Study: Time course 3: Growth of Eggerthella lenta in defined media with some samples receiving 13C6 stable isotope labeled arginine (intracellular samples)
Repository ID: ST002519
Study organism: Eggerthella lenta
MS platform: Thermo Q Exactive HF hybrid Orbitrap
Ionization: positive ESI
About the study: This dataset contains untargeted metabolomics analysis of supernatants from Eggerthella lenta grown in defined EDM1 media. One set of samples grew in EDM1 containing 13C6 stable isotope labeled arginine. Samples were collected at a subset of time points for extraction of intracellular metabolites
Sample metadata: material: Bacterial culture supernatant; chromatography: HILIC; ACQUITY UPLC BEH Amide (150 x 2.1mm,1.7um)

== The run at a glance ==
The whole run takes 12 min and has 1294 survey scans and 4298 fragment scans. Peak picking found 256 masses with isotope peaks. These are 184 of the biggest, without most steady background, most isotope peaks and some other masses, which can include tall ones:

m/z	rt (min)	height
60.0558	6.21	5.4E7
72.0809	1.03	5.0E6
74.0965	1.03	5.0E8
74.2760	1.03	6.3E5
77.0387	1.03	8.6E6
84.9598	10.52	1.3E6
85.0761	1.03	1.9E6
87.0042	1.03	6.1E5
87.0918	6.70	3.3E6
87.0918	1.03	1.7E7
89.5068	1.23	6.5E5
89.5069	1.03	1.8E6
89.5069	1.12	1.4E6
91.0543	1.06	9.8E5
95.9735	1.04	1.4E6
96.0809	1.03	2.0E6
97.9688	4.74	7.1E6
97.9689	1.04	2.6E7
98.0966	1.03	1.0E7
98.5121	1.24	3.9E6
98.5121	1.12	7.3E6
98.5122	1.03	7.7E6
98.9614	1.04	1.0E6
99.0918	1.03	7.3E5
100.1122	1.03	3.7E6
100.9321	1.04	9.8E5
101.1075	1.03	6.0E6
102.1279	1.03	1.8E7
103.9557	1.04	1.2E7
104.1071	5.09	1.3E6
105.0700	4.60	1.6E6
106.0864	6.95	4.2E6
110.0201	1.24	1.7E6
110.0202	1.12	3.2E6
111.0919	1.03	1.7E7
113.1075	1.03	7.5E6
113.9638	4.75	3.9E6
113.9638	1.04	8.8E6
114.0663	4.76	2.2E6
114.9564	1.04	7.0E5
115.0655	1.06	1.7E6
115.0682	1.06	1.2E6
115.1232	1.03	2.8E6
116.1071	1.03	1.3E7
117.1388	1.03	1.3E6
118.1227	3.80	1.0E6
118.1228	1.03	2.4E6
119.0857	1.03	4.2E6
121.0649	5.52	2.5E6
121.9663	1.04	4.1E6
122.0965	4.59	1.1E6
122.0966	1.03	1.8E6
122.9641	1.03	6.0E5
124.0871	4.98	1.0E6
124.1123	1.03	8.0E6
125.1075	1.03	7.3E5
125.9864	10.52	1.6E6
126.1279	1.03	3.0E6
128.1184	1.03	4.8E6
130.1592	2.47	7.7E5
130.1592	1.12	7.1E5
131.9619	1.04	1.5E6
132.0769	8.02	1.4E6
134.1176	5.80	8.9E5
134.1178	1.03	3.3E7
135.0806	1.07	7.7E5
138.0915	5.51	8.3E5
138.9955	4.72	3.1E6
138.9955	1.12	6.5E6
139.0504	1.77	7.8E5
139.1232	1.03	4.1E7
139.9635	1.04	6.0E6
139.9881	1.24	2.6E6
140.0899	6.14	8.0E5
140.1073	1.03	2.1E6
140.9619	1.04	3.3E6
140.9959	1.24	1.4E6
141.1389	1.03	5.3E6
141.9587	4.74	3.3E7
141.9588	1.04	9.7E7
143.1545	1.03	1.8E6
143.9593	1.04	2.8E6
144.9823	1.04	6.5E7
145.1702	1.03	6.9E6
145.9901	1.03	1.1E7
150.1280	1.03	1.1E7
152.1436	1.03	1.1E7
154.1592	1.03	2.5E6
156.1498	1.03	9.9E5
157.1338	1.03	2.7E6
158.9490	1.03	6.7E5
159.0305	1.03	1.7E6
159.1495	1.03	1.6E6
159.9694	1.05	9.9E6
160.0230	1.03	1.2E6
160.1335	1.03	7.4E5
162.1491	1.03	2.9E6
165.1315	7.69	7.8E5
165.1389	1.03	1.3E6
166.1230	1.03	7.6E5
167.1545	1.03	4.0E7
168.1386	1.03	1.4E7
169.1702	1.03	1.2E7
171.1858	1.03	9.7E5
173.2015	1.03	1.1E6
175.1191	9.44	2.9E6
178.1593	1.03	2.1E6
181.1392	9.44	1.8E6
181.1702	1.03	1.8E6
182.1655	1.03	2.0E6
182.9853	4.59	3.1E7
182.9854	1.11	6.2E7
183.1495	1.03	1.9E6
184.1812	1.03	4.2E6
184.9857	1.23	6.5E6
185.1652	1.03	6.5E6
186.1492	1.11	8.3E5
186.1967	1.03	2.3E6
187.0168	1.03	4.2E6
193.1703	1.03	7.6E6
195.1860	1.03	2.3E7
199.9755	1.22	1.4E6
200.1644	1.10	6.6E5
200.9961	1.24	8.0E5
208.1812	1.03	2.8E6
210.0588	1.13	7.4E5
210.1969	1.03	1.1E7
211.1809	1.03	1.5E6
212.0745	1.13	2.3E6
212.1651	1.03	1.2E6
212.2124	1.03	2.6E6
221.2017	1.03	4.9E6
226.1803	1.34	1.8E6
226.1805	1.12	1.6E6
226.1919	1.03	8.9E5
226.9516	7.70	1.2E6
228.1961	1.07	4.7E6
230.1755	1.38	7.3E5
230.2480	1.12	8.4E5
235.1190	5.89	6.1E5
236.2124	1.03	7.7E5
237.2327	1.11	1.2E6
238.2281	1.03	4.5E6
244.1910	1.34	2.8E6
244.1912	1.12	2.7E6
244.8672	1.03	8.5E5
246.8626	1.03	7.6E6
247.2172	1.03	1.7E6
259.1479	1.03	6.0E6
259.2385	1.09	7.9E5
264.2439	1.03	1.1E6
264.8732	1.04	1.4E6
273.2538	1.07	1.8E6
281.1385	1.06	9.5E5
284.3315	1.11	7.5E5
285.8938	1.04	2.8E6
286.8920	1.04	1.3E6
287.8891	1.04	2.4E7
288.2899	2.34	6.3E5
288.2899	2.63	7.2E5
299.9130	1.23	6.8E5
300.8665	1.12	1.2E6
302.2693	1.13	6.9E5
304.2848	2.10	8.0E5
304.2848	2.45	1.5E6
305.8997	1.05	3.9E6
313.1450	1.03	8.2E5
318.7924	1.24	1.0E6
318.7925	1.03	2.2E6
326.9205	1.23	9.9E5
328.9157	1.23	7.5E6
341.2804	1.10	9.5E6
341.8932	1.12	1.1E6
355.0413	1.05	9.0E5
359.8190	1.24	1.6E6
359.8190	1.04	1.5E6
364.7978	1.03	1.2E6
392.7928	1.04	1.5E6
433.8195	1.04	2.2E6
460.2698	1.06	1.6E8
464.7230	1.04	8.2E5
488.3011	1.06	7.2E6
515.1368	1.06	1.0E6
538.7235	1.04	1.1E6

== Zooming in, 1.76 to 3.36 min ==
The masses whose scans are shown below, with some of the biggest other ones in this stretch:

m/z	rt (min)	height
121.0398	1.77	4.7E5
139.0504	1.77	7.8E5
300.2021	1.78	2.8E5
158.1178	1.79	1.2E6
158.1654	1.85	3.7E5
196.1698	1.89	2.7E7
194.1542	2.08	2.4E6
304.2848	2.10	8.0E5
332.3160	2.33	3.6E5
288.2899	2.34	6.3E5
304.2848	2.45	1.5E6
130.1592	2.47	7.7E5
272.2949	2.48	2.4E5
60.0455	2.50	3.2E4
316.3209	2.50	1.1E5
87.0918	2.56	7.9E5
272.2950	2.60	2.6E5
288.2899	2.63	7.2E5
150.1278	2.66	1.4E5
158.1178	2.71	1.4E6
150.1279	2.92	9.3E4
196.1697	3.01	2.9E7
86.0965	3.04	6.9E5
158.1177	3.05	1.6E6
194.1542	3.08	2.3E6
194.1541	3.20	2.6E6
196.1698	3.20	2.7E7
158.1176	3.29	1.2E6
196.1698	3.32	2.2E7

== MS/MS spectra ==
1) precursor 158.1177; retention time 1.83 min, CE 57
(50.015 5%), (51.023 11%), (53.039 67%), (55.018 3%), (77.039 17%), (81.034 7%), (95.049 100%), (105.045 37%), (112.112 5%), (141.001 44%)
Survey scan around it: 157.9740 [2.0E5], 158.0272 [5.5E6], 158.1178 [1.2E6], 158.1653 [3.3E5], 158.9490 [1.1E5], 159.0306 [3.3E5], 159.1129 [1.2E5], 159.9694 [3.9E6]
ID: Ion formula C8H16NO2+; adduct and structure open. Confidence 0.98.
Peak formulas, by exact mass:
- m/z 112.112 C7H14N+ loss of CH2O2
- m/z 95.049 C6H7O+
- m/z 81.034 C5H5O+
- m/z 77.039 C6H5+
- m/z 53.039 C4H5+ loss of C4H11NO2
- m/z 51.023 C4H3+

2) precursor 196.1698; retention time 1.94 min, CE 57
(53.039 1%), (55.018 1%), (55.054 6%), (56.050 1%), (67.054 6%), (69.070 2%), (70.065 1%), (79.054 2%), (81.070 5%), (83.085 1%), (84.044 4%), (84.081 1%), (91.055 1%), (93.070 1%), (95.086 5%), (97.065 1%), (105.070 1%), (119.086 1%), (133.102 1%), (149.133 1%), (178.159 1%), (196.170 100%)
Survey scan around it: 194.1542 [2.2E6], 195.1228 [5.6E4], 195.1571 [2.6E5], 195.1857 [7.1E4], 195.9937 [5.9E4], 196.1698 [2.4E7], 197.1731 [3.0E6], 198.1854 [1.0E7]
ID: C12H22NO+; most likely C12H21NO as [M+H]+. No structure assigned. Confidence 0.74.
Candidates for C12H21NO [M+H]+, with the chance of each:
- 5-[(E)-oct-1-enyl]pyrrolidin-2-one, CCCCCCC=CC1CCC(=O)N1 (16%)
- not listed (84%)
Peak formulas, by exact mass:
- m/z 196.170 precursor
- m/z 178.159 C12H20N+ loss of H2O
- m/z 149.133 C11H17+ loss of CH5NO
- m/z 133.102 C10H13+
- m/z 119.086 C9H11+
- m/z 105.070 C8H9+
- m/z 97.065 C6H9O+ loss of C6H13N
- m/z 95.086 C7H11+ loss of C5H11NO
- m/z 93.070 C7H9+ loss of C5H13NO
- m/z 91.055 C7H7+
- m/z 84.081 C5H10N+ loss of C7H12O
- m/z 84.044 C4H6NO+ loss of C8H16
- m/z 83.085 C6H11+ loss of C6H11NO
- m/z 81.070 C6H9+ loss of C6H13NO
- m/z 79.054 C6H7+ loss of C6H15NO
- m/z 70.065 C4H8N+ loss of C8H14O
- m/z 69.070 C5H9+ loss of C7H13NO
- m/z 67.054 C5H7+ loss of C7H15NO
- m/z 56.050 C3H6N+ loss of C9H16O
- m/z 55.054 C4H7+ loss of C8H15NO
- m/z 55.018 C3H3O+ loss of C9H19N
- m/z 53.039 C4H5+ loss of C8H17NO

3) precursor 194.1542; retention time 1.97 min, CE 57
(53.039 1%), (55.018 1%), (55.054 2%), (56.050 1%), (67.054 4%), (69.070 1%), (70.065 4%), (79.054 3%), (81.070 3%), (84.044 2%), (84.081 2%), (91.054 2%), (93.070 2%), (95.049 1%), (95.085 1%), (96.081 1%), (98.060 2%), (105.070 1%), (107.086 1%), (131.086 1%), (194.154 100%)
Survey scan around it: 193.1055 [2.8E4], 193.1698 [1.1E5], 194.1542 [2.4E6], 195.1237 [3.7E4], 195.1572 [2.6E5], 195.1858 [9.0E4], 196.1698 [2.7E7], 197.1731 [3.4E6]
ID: C12H20NO+; most likely C12H19NO as [M+H]+. No structure assigned. Confidence 0.86.
Candidates for C12H19NO [M+H]+, with the chance of each:
- 1-azatricyclo[7.3.1.05,13]tridecan-2-one, O=C1CCC2CCCC3CCCN1C32 (15%)
- 4-methyl-9-azatricyclo[7.3.0.03,5]dodecan-8-one, CC1C2CCC(=O)N3CCCC3CC12 (6%)
- C=CCC1CCCC(=O)N2CCCC12 (5%)
- not listed (74%)
Peak formulas, by exact mass:
- m/z 194.154 precursor
- m/z 131.086 C10H11+
- m/z 107.086 C8H11+ loss of C4H9NO
- m/z 105.070 C8H9+ loss of C4H11NO
- m/z 98.060 C5H8NO+ loss of C7H12
- m/z 96.081 C6H10N+ loss of C6H10O
- m/z 95.085 C7H11+ loss of C5H9NO
- m/z 95.049 C6H7O+ loss of C6H13N
- m/z 93.070 C7H9+ loss of C5H11NO
- m/z 91.054 C7H7+ loss of C5H13NO
- m/z 84.081 C5H10N+ loss of C7H10O
- m/z 84.044 C4H6NO+ loss of C8H14
- m/z 81.070 C6H9+ loss of C6H11NO
- m/z 79.054 C6H7+ loss of C6H13NO
- m/z 70.065 C4H8N+ loss of C8H12O
- m/z 69.070 C5H9+ loss of C7H11NO
- m/z 67.054 C5H7+ loss of C7H13NO
- m/z 56.050 C3H6N+ loss of C9H14O
- m/z 55.054 C4H7+ loss of C8H13NO
- m/z 55.018 C3H3O+ loss of C9H17N
- m/z 53.039 C4H5+ loss of C8H15NO

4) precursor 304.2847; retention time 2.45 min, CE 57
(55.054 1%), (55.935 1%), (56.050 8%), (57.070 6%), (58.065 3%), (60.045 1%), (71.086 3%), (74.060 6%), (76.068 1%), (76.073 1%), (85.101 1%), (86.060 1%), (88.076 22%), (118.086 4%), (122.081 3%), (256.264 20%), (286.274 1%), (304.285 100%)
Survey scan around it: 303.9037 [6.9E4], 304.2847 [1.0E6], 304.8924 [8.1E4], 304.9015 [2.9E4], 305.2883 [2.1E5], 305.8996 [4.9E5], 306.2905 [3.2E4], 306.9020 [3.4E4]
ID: Ion formula C17H38NO3+; adduct and structure open. Confidence 0.98.
Peak formulas, by exact mass:
- m/z 304.285 precursor
- m/z 286.274 C17H36NO2+ loss of H2O
- m/z 256.264 C16H34NO+ loss of CH4O2
- m/z 122.081 C4H12NO3+ loss of C13H26
- m/z 118.086 C5H12NO2+ loss of C12H26O
- m/z 88.076 C4H10NO+
- m/z 85.101 C6H13+
- m/z 74.060 C3H8NO+
- m/z 71.086 C5H11+
- m/z 60.045 C2H6NO+
- m/z 58.065 C3H8N+
- m/z 57.070 C4H9+
- m/z 56.050 C3H6N+

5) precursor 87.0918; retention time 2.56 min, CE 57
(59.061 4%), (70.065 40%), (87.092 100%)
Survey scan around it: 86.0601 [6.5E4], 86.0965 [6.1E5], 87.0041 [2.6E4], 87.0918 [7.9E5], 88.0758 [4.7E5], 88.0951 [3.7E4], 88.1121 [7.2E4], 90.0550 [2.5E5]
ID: Ion formula C4H11N2+; adduct and structure open. Confidence 1.00.
Peak formulas, by exact mass:
- m/z 87.092 precursor
- m/z 70.065 C4H8N+ loss of NH3
- m/z 59.061 C2H7N2+ loss of C2H4

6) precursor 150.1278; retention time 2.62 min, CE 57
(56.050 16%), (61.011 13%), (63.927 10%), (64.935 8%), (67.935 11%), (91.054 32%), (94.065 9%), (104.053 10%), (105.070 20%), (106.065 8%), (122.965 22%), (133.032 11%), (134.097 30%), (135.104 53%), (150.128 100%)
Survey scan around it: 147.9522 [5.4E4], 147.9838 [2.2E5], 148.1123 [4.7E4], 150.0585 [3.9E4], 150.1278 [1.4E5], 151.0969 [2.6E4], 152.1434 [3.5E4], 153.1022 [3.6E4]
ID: Ion formula C10H16N+; adduct and structure open. Confidence 1.00.
Peak formulas, by exact mass:
- m/z 150.128 precursor
- m/z 135.104 C9H13N+•
- m/z 134.097 C9H12N+ loss of CH4
- m/z 106.065 C7H8N+ loss of C3H8
- m/z 105.070 C8H9+ loss of C2H7N
- m/z 94.065 C6H8N+ loss of C4H8
- m/z 91.054 C7H7+ loss of C3H9N
- m/z 56.050 C3H6N+ loss of C7H10

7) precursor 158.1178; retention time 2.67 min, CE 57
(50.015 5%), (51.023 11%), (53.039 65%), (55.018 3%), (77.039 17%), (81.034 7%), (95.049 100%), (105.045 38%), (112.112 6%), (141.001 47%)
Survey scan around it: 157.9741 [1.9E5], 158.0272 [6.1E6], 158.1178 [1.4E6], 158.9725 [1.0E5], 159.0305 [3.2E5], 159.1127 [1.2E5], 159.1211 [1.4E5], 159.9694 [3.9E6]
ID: Ion formula C8H16NO2+; adduct and structure open. Confidence 0.98.
Peak formulas, by exact mass:
- m/z 112.112 C7H14N+ loss of CH2O2
- m/z 95.049 C6H7O+
- m/z 81.034 C5H5O+
- m/z 77.039 C6H5+
- m/z 53.039 C4H5+ loss of C4H11NO2
- m/z 51.023 C4H3+

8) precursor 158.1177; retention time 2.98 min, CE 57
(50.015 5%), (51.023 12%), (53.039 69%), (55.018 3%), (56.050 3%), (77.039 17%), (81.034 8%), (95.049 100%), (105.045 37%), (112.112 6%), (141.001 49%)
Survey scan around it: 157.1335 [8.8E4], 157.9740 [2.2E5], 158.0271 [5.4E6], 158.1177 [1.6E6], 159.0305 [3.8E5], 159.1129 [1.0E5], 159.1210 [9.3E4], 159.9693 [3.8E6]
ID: Ion formula C8H16NO2+; adduct and structure open. Confidence 0.98.
Peak formulas, by exact mass:
- m/z 112.112 C7H14N+ loss of CH2O2
- m/z 95.049 C6H7O+
- m/z 81.034 C5H5O+
- m/z 77.039 C6H5+
- m/z 53.039 C4H5+ loss of C4H11NO2
- m/z 51.023 C4H3+

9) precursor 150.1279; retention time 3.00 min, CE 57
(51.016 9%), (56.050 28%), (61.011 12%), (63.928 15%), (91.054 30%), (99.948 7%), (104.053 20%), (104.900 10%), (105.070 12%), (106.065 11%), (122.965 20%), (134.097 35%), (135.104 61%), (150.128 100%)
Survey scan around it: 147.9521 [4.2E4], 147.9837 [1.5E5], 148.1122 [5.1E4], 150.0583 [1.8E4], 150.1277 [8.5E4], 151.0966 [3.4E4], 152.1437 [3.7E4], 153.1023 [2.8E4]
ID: Ion formula C10H16N+; adduct and structure open. Confidence 1.00.
Peak formulas, by exact mass:
- m/z 150.128 precursor
- m/z 135.104 C9H13N+•
- m/z 134.097 C9H12N+ loss of CH4
- m/z 106.065 C7H8N+ loss of C3H8
- m/z 105.070 C8H9+ loss of C2H7N
- m/z 91.054 C7H7+ loss of C3H9N
- m/z 56.050 C3H6N+ loss of C7H10

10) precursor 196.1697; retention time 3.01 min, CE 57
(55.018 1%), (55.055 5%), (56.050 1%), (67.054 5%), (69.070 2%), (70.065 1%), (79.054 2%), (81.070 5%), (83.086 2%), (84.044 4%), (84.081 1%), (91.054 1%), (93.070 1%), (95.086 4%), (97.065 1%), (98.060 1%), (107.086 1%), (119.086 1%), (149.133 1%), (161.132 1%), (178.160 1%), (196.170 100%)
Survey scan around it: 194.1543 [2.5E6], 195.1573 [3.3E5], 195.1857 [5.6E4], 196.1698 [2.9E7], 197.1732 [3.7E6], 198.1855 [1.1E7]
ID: C12H22NO+; most likely C12H21NO as [M+H]+. No structure assigned. Confidence 0.75.
Candidates for C12H21NO [M+H]+, with the chance of each:
- 5-[(E)-oct-1-enyl]pyrrolidin-2-one, CCCCCCC=CC1CCC(=O)N1 (16%)
- not listed (84%)
Peak formulas, by exact mass:
- m/z 196.170 precursor
- m/z 178.160 C12H20N+ loss of H2O
- m/z 161.132 C12H17+ loss of H2O + NH3
- m/z 149.133 C11H17+ loss of CH5NO
- m/z 119.086 C9H11+
- m/z 107.086 C8H11+ loss of C4H11NO
- m/z 98.060 C5H8NO+ loss of C7H14
- m/z 97.065 C6H9O+ loss of C6H13N
- m/z 95.086 C7H11+ loss of C5H11NO
- m/z 93.070 C7H9+ loss of C5H13NO
- m/z 91.054 C7H7+
- m/z 84.081 C5H10N+ loss of C7H12O
- m/z 84.044 C4H6NO+ loss of C8H16
- m/z 83.086 C6H11+ loss of C6H11NO
- m/z 81.070 C6H9+ loss of C6H13NO
- m/z 79.054 C6H7+ loss of C6H15NO
- m/z 70.065 C4H8N+ loss of C8H14O
- m/z 69.070 C5H9+ loss of C7H13NO
- m/z 67.054 C5H7+ loss of C7H15NO
- m/z 56.050 C3H6N+ loss of C9H16O
- m/z 55.055 C4H7+ loss of C8H15NO
- m/z 55.018 C3H3O+ loss of C9H19N

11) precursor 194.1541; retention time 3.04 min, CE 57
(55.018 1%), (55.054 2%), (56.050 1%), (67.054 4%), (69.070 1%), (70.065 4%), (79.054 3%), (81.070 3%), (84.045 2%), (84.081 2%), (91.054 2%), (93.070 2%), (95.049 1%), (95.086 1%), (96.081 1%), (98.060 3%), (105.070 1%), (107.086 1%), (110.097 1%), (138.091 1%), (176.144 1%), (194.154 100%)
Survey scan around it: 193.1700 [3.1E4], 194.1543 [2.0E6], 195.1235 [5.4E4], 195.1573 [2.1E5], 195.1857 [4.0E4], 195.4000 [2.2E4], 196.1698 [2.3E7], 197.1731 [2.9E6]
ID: C12H20NO+; most likely C12H19NO as [M+H]+. No structure assigned. Confidence 0.86.
Candidates for C12H19NO [M+H]+, with the chance of each:
- 1-azatricyclo[7.3.1.05,13]tridecan-2-one, O=C1CCC2CCCC3CCCN1C32 (15%)
- 4-methyl-9-azatricyclo[7.3.0.03,5]dodecan-8-one, CC1C2CCC(=O)N3CCCC3CC12 (6%)
- C=CCC1CCCC(=O)N2CCCC12 (5%)
- not listed (74%)
Peak formulas, by exact mass:
- m/z 194.154 precursor
- m/z 176.144 C12H18N+ loss of H2O
- m/z 138.091 C8H12NO+ loss of C4H8
- m/z 110.097 C7H12N+ loss of C5H8O
- m/z 107.086 C8H11+ loss of C4H9NO
- m/z 105.070 C8H9+ loss of C4H11NO
- m/z 98.060 C5H8NO+ loss of C7H12
- m/z 96.081 C6H10N+ loss of C6H10O
- m/z 95.086 C7H11+ loss of C5H9NO
- m/z 95.049 C6H7O+ loss of C6H13N
- m/z 93.070 C7H9+ loss of C5H11NO
- m/z 91.054 C7H7+ loss of C5H13NO
- m/z 84.081 C5H10N+ loss of C7H10O
- m/z 84.045 C4H6NO+ loss of C8H14
- m/z 81.070 C6H9+ loss of C6H11NO
- m/z 79.054 C6H7+ loss of C6H13NO
- m/z 70.065 C4H8N+ loss of C8H12O
- m/z 69.070 C5H9+ loss of C7H11NO
- m/z 67.054 C5H7+ loss of C7H13NO
- m/z 56.050 C3H6N+ loss of C9H14O
- m/z 55.054 C4H7+ loss of C8H13NO
- m/z 55.018 C3H3O+ loss of C9H17N

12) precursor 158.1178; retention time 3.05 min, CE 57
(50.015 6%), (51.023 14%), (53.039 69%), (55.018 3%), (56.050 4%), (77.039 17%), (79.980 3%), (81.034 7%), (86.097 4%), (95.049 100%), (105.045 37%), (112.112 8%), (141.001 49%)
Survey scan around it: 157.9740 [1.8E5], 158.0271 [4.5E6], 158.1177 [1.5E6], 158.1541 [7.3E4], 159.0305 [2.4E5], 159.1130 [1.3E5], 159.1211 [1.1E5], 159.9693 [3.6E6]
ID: Ion formula C8H16NO2+; adduct and structure open. Confidence 0.98.
Peak formulas, by exact mass:
- m/z 112.112 C7H14N+ loss of CH2O2
- m/z 95.049 C6H7O+
- m/z 81.034 C5H5O+
- m/z 77.039 C6H5+
- m/z 53.039 C4H5+ loss of C4H11NO2
- m/z 51.023 C4H3+

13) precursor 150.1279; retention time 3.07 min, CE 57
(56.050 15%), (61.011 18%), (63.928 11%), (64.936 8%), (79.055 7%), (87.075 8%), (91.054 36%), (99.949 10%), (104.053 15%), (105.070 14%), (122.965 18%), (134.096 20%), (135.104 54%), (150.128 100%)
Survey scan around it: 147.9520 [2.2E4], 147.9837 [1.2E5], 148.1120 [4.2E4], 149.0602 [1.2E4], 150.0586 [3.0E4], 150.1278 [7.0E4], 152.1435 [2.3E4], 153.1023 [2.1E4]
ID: Ion formula C10H16N+; adduct and structure open. Confidence 1.00.
Peak formulas, by exact mass:
- m/z 150.128 precursor
- m/z 135.104 C9H13N+•
- m/z 134.096 C9H12N+ loss of CH4
- m/z 105.070 C8H9+ loss of C2H7N
- m/z 91.054 C7H7+ loss of C3H9N
- m/z 79.055 C6H7+ loss of C4H9N
- m/z 56.050 C3H6N+ loss of C7H10

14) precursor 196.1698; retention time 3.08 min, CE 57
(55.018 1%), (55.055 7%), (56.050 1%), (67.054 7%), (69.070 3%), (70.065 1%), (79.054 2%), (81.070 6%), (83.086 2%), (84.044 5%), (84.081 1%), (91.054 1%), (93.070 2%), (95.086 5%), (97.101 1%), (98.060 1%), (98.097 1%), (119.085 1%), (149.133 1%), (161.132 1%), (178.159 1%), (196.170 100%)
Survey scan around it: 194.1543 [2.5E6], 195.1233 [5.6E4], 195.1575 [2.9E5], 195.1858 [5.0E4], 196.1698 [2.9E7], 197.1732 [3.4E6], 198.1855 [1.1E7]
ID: C12H22NO+; most likely C12H21NO as [M+H]+. No structure assigned. Confidence 0.75.
Candidates for C12H21NO [M+H]+, with the chance of each:
- 5-[(E)-oct-1-enyl]pyrrolidin-2-one, CCCCCCC=CC1CCC(=O)N1 (16%)
- not listed (84%)
Peak formulas, by exact mass:
- m/z 196.170 precursor
- m/z 178.159 C12H20N+ loss of H2O
- m/z 161.132 C12H17+ loss of H2O + NH3
- m/z 149.133 C11H17+ loss of CH5NO
- m/z 119.085 C9H11+
- m/z 98.097 C6H12N+ loss of C6H10O
- m/z 98.060 C5H8NO+ loss of C7H14
- m/z 97.101 C7H13+ loss of C5H9NO
- m/z 95.086 C7H11+ loss of C5H11NO
- m/z 93.070 C7H9+ loss of C5H13NO
- m/z 91.054 C7H7+
- m/z 84.081 C5H10N+ loss of C7H12O
- m/z 84.044 C4H6NO+ loss of C8H16
- m/z 83.086 C6H11+ loss of C6H11NO
- m/z 81.070 C6H9+ loss of C6H13NO
- m/z 79.054 C6H7+ loss of C6H15NO
- m/z 70.065 C4H8N+ loss of C8H14O
- m/z 69.070 C5H9+ loss of C7H13NO
- m/z 67.054 C5H7+ loss of C7H15NO
- m/z 56.050 C3H6N+ loss of C9H16O
- m/z 55.055 C4H7+ loss of C8H15NO
- m/z 55.018 C3H3O+ loss of C9H19N

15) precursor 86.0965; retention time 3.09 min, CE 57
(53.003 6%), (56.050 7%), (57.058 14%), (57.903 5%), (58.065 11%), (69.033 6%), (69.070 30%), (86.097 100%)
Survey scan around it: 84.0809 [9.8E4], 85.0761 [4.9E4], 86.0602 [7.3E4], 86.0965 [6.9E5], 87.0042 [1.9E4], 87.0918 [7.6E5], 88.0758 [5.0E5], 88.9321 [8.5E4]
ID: Ion formula C5H12N+; adduct and structure open. Confidence 1.00.
Peak formulas, by exact mass:
- m/z 86.097 precursor
- m/z 69.070 C5H9+ loss of NH3
- m/z 58.065 C3H8N+ loss of C2H4
- m/z 56.050 C3H6N+ loss of C2H6

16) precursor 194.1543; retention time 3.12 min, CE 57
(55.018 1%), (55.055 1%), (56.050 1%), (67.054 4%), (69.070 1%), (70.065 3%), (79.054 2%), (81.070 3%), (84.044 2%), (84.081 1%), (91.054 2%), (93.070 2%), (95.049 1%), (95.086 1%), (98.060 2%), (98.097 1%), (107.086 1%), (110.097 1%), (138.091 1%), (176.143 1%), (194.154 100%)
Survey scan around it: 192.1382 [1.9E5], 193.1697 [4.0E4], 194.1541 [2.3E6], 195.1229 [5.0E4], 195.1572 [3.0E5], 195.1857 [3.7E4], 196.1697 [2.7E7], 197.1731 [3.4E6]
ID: C12H20NO+; most likely C12H19NO as [M+H]+. No structure assigned. Confidence 0.86.
Candidates for C12H19NO [M+H]+, with the chance of each:
- 1-azatricyclo[7.3.1.05,13]tridecan-2-one, O=C1CCC2CCCC3CCCN1C32 (15%)
- 4-methyl-9-azatricyclo[7.3.0.03,5]dodecan-8-one, CC1C2CCC(=O)N3CCCC3CC12 (6%)
- C=CCC1CCCC(=O)N2CCCC12 (5%)
- not listed (74%)
Peak formulas, by exact mass:
- m/z 194.154 precursor
- m/z 176.143 C12H18N+ loss of H2O
- m/z 138.091 C8H12NO+ loss of C4H8
- m/z 110.097 C7H12N+ loss of C5H8O
- m/z 107.086 C8H11+ loss of C4H9NO
- m/z 98.097 C6H12N+ loss of C6H8O
- m/z 98.060 C5H8NO+ loss of C7H12
- m/z 95.086 C7H11+ loss of C5H9NO
- m/z 95.049 C6H7O+ loss of C6H13N
- m/z 93.070 C7H9+ loss of C5H11NO
- m/z 91.054 C7H7+ loss of C5H13NO
- m/z 84.081 C5H10N+ loss of C7H10O
- m/z 84.044 C4H6NO+ loss of C8H14
- m/z 81.070 C6H9+ loss of C6H11NO
- m/z 79.054 C6H7+ loss of C6H13NO
- m/z 70.065 C4H8N+ loss of C8H12O
- m/z 69.070 C5H9+ loss of C7H11NO
- m/z 67.054 C5H7+ loss of C7H13NO
- m/z 56.050 C3H6N+ loss of C9H14O
- m/z 55.055 C4H7+ loss of C8H13NO
- m/z 55.018 C3H3O+ loss of C9H17N

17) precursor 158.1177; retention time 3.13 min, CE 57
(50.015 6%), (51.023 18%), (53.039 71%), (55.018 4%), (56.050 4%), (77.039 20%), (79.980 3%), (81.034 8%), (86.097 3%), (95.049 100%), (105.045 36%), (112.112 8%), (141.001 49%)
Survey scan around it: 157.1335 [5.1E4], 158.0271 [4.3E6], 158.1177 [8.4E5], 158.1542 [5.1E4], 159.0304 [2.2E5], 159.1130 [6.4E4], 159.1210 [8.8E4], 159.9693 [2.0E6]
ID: Ion formula C8H16NO2+; adduct and structure open. Confidence 0.98.
Peak formulas, by exact mass:
- m/z 112.112 C7H14N+ loss of CH2O2
- m/z 95.049 C6H7O+
- m/z 81.034 C5H5O+
- m/z 77.039 C6H5+
- m/z 55.018 C3H3O+ loss of C5H13NO
- m/z 53.039 C4H5+ loss of C4H11NO2
- m/z 51.023 C4H3+

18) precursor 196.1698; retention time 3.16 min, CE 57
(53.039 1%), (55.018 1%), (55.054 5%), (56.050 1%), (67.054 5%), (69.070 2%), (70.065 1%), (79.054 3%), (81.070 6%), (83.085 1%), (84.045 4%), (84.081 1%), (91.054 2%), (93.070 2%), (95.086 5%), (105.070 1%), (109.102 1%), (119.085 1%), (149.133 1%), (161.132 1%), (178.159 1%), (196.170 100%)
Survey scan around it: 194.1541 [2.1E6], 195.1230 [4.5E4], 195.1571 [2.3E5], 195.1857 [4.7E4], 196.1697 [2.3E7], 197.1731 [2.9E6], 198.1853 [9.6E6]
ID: C12H22NO+; most likely C12H21NO as [M+H]+. No structure assigned. Confidence 0.74.
Candidates for C12H21NO [M+H]+, with the chance of each:
- 5-[(E)-oct-1-enyl]pyrrolidin-2-one, CCCCCCC=CC1CCC(=O)N1 (16%)
- not listed (84%)
Peak formulas, by exact mass:
- m/z 196.170 precursor
- m/z 178.159 C12H20N+ loss of H2O
- m/z 161.132 C12H17+ loss of H2O + NH3
- m/z 149.133 C11H17+ loss of CH5NO
- m/z 119.085 C9H11+
- m/z 109.102 C8H13+ loss of C4H9NO
- m/z 105.070 C8H9+
- m/z 95.086 C7H11+ loss of C5H11NO
- m/z 93.070 C7H9+ loss of C5H13NO
- m/z 91.054 C7H7+
- m/z 84.081 C5H10N+ loss of C7H12O
- m/z 84.045 C4H6NO+ loss of C8H16
- m/z 83.085 C6H11+ loss of C6H11NO
- m/z 81.070 C6H9+ loss of C6H13NO
- m/z 79.054 C6H7+ loss of C6H15NO
- m/z 70.065 C4H8N+ loss of C8H14O
- m/z 69.070 C5H9+ loss of C7H13NO
- m/z 67.054 C5H7+ loss of C7H15NO
- m/z 56.050 C3H6N+ loss of C9H16O
- m/z 55.054 C4H7+ loss of C8H15NO
- m/z 55.018 C3H3O+ loss of C9H19N
- m/z 53.039 C4H5+ loss of C8H17NO

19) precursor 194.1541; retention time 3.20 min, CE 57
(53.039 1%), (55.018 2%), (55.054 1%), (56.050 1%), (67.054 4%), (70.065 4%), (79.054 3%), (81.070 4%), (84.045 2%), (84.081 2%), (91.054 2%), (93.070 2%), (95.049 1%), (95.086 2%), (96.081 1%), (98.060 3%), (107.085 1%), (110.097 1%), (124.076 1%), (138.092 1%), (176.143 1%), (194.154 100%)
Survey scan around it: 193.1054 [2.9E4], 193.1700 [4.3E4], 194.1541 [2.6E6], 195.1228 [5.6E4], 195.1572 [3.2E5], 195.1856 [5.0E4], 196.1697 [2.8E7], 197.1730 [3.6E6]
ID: C12H20NO+; most likely C12H19NO as [M+H]+. No structure assigned. Confidence 0.86.
Candidates for C12H19NO [M+H]+, with the chance of each:
- 1-azatricyclo[7.3.1.05,13]tridecan-2-one, O=C1CCC2CCCC3CCCN1C32 (15%)
- 4-methyl-9-azatricyclo[7.3.0.03,5]dodecan-8-one, CC1C2CCC(=O)N3CCCC3CC12 (6%)
- C=CCC1CCCC(=O)N2CCCC12 (5%)
- not listed (74%)
Peak formulas, by exact mass:
- m/z 194.154 precursor
- m/z 176.143 C12H18N+ loss of H2O
- m/z 138.092 C8H12NO+ loss of C4H8
- m/z 124.076 C7H10NO+ loss of C5H10
- m/z 110.097 C7H12N+ loss of C5H8O
- m/z 107.085 C8H11+ loss of C4H9NO
- m/z 98.060 C5H8NO+ loss of C7H12
- m/z 96.081 C6H10N+ loss of C6H10O
- m/z 95.086 C7H11+ loss of C5H9NO
- m/z 95.049 C6H7O+ loss of C6H13N
- m/z 93.070 C7H9+ loss of C5H11NO
- m/z 91.054 C7H7+ loss of C5H13NO
- m/z 84.081 C5H10N+ loss of C7H10O
- m/z 84.045 C4H6NO+ loss of C8H14
- m/z 81.070 C6H9+ loss of C6H11NO
- m/z 79.054 C6H7+ loss of C6H13NO
- m/z 70.065 C4H8N+ loss of C8H12O
- m/z 67.054 C5H7+ loss of C7H13NO
- m/z 56.050 C3H6N+ loss of C9H14O
- m/z 55.054 C4H7+ loss of C8H13NO
- m/z 55.018 C3H3O+ loss of C9H17N
- m/z 53.039 C4H5+ loss of C8H15NO

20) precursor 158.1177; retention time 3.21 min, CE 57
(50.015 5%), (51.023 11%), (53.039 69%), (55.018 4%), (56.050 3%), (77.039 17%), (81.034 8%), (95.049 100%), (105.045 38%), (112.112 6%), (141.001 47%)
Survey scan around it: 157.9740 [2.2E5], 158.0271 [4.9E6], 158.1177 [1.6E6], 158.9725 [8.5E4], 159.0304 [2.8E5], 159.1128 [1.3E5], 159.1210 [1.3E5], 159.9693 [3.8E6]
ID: Ion formula C8H16NO2+; adduct and structure open. Confidence 0.98.
Peak formulas, by exact mass:
- m/z 112.112 C7H14N+ loss of CH2O2
- m/z 95.049 C6H7O+
- m/z 81.034 C5H5O+
- m/z 77.039 C6H5+
- m/z 55.018 C3H3O+ loss of C5H13NO
- m/z 53.039 C4H5+ loss of C4H11NO2
- m/z 51.023 C4H3+

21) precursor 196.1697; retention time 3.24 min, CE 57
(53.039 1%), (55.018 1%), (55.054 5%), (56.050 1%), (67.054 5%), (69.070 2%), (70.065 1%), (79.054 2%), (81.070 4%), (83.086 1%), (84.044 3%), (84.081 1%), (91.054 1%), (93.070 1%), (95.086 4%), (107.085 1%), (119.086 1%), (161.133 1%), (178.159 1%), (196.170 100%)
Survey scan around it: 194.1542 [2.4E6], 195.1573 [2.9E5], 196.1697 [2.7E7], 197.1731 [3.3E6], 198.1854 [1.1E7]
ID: C12H22NO+; most likely C12H21NO as [M+H]+. No structure assigned. Confidence 0.75.
Candidates for C12H21NO [M+H]+, with the chance of each:
- 5-[(E)-oct-1-enyl]pyrrolidin-2-one, CCCCCCC=CC1CCC(=O)N1 (16%)
- not listed (84%)
Peak formulas, by exact mass:
- m/z 196.170 precursor
- m/z 178.159 C12H20N+ loss of H2O
- m/z 161.133 C12H17+ loss of H2O + NH3
- m/z 119.086 C9H11+
- m/z 107.085 C8H11+ loss of C4H11NO
- m/z 95.086 C7H11+ loss of C5H11NO
- m/z 93.070 C7H9+ loss of C5H13NO
- m/z 91.054 C7H7+
- m/z 84.081 C5H10N+ loss of C7H12O
- m/z 84.044 C4H6NO+ loss of C8H16
- m/z 83.086 C6H11+ loss of C6H11NO
- m/z 81.070 C6H9+ loss of C6H13NO
- m/z 79.054 C6H7+ loss of C6H15NO
- m/z 70.065 C4H8N+ loss of C8H14O
- m/z 69.070 C5H9+ loss of C7H13NO
- m/z 67.054 C5H7+ loss of C7H15NO
- m/z 56.050 C3H6N+ loss of C9H16O
- m/z 55.054 C4H7+ loss of C8H15NO
- m/z 55.018 C3H3O+ loss of C9H19N
- m/z 53.039 C4H5+ loss of C8H17NO

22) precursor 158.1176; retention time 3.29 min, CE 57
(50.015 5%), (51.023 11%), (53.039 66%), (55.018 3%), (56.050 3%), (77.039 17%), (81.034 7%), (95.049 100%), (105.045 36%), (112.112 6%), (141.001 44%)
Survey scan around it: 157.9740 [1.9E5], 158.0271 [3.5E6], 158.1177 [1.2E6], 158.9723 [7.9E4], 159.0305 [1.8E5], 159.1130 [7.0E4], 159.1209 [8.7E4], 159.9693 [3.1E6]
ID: Ion formula C8H16NO2+; adduct and structure open. Confidence 0.98.
Peak formulas, by exact mass:
- m/z 112.112 C7H14N+ loss of CH2O2
- m/z 95.049 C6H7O+
- m/z 81.034 C5H5O+
- m/z 77.039 C6H5+
- m/z 53.039 C4H5+ loss of C4H11NO2
- m/z 51.023 C4H3+

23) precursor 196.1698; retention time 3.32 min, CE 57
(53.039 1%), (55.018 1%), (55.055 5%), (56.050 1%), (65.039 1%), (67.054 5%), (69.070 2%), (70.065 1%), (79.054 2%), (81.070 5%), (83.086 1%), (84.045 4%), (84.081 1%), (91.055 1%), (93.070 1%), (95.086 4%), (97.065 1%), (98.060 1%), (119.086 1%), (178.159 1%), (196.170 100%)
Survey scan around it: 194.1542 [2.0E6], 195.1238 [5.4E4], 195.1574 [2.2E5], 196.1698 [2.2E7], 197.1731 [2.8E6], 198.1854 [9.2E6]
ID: C12H22NO+; most likely C12H21NO as [M+H]+. No structure assigned. Confidence 0.75.
Candidates for C12H21NO [M+H]+, with the chance of each:
- 5-[(E)-oct-1-enyl]pyrrolidin-2-one, CCCCCCC=CC1CCC(=O)N1 (16%)
- not listed (84%)
Peak formulas, by exact mass:
- m/z 196.170 precursor
- m/z 178.159 C12H20N+ loss of H2O
- m/z 119.086 C9H11+
- m/z 98.060 C5H8NO+ loss of C7H14
- m/z 97.065 C6H9O+ loss of C6H13N
- m/z 95.086 C7H11+ loss of C5H11NO
- m/z 93.070 C7H9+ loss of C5H13NO
- m/z 91.055 C7H7+
- m/z 84.081 C5H10N+ loss of C7H12O
- m/z 84.045 C4H6NO+ loss of C8H16
- m/z 83.086 C6H11+ loss of C6H11NO
- m/z 81.070 C6H9+ loss of C6H13NO
- m/z 79.054 C6H7+ loss of C6H15NO
- m/z 70.065 C4H8N+ loss of C8H14O
- m/z 69.070 C5H9+ loss of C7H13NO
- m/z 67.054 C5H7+ loss of C7H15NO
- m/z 65.039 C5H5+ loss of C7H17NO
- m/z 56.050 C3H6N+ loss of C9H16O
- m/z 55.055 C4H7+ loss of C8H15NO
- m/z 55.018 C3H3O+ loss of C9H19N
- m/z 53.039 C4H5+ loss of C8H17NO

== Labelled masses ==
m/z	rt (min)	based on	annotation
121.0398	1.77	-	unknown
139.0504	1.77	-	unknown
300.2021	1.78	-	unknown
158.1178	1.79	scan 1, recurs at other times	C8H16NO2+ (perhaps background, or a peak's tail)
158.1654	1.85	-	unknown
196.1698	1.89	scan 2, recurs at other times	probably C12H21NO [M+H]+ (perhaps background, or a peak's tail)
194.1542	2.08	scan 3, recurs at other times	probably C12H19NO [M+H]+ (perhaps background, or a peak's tail)
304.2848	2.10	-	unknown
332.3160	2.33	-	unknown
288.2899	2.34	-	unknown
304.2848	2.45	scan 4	C17H38NO3+
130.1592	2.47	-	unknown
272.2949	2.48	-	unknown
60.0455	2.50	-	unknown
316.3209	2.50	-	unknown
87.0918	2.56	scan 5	C4H11N2+
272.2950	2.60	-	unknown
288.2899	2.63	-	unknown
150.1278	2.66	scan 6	C10H16N+
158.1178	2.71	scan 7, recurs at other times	C8H16NO2+ (perhaps background, or a peak's tail)
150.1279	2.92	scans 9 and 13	C10H16N+
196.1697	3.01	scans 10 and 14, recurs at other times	probably C12H21NO [M+H]+ (perhaps background, or a peak's tail)
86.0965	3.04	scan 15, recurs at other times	C5H12N+ (perhaps background, or a peak's tail)
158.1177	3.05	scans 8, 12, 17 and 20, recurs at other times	C8H16NO2+ (perhaps background, or a peak's tail)
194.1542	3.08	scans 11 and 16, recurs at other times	probably C12H19NO [M+H]+ (perhaps background, or a peak's tail)
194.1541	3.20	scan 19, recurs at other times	probably C12H19NO [M+H]+ (perhaps background, or a peak's tail)
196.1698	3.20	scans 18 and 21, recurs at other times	probably C12H21NO [M+H]+ (perhaps background, or a peak's tail)
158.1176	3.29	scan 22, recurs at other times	C8H16NO2+ (perhaps background, or a peak's tail)
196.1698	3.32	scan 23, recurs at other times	probably C12H21NO [M+H]+ (perhaps background, or a peak's tail)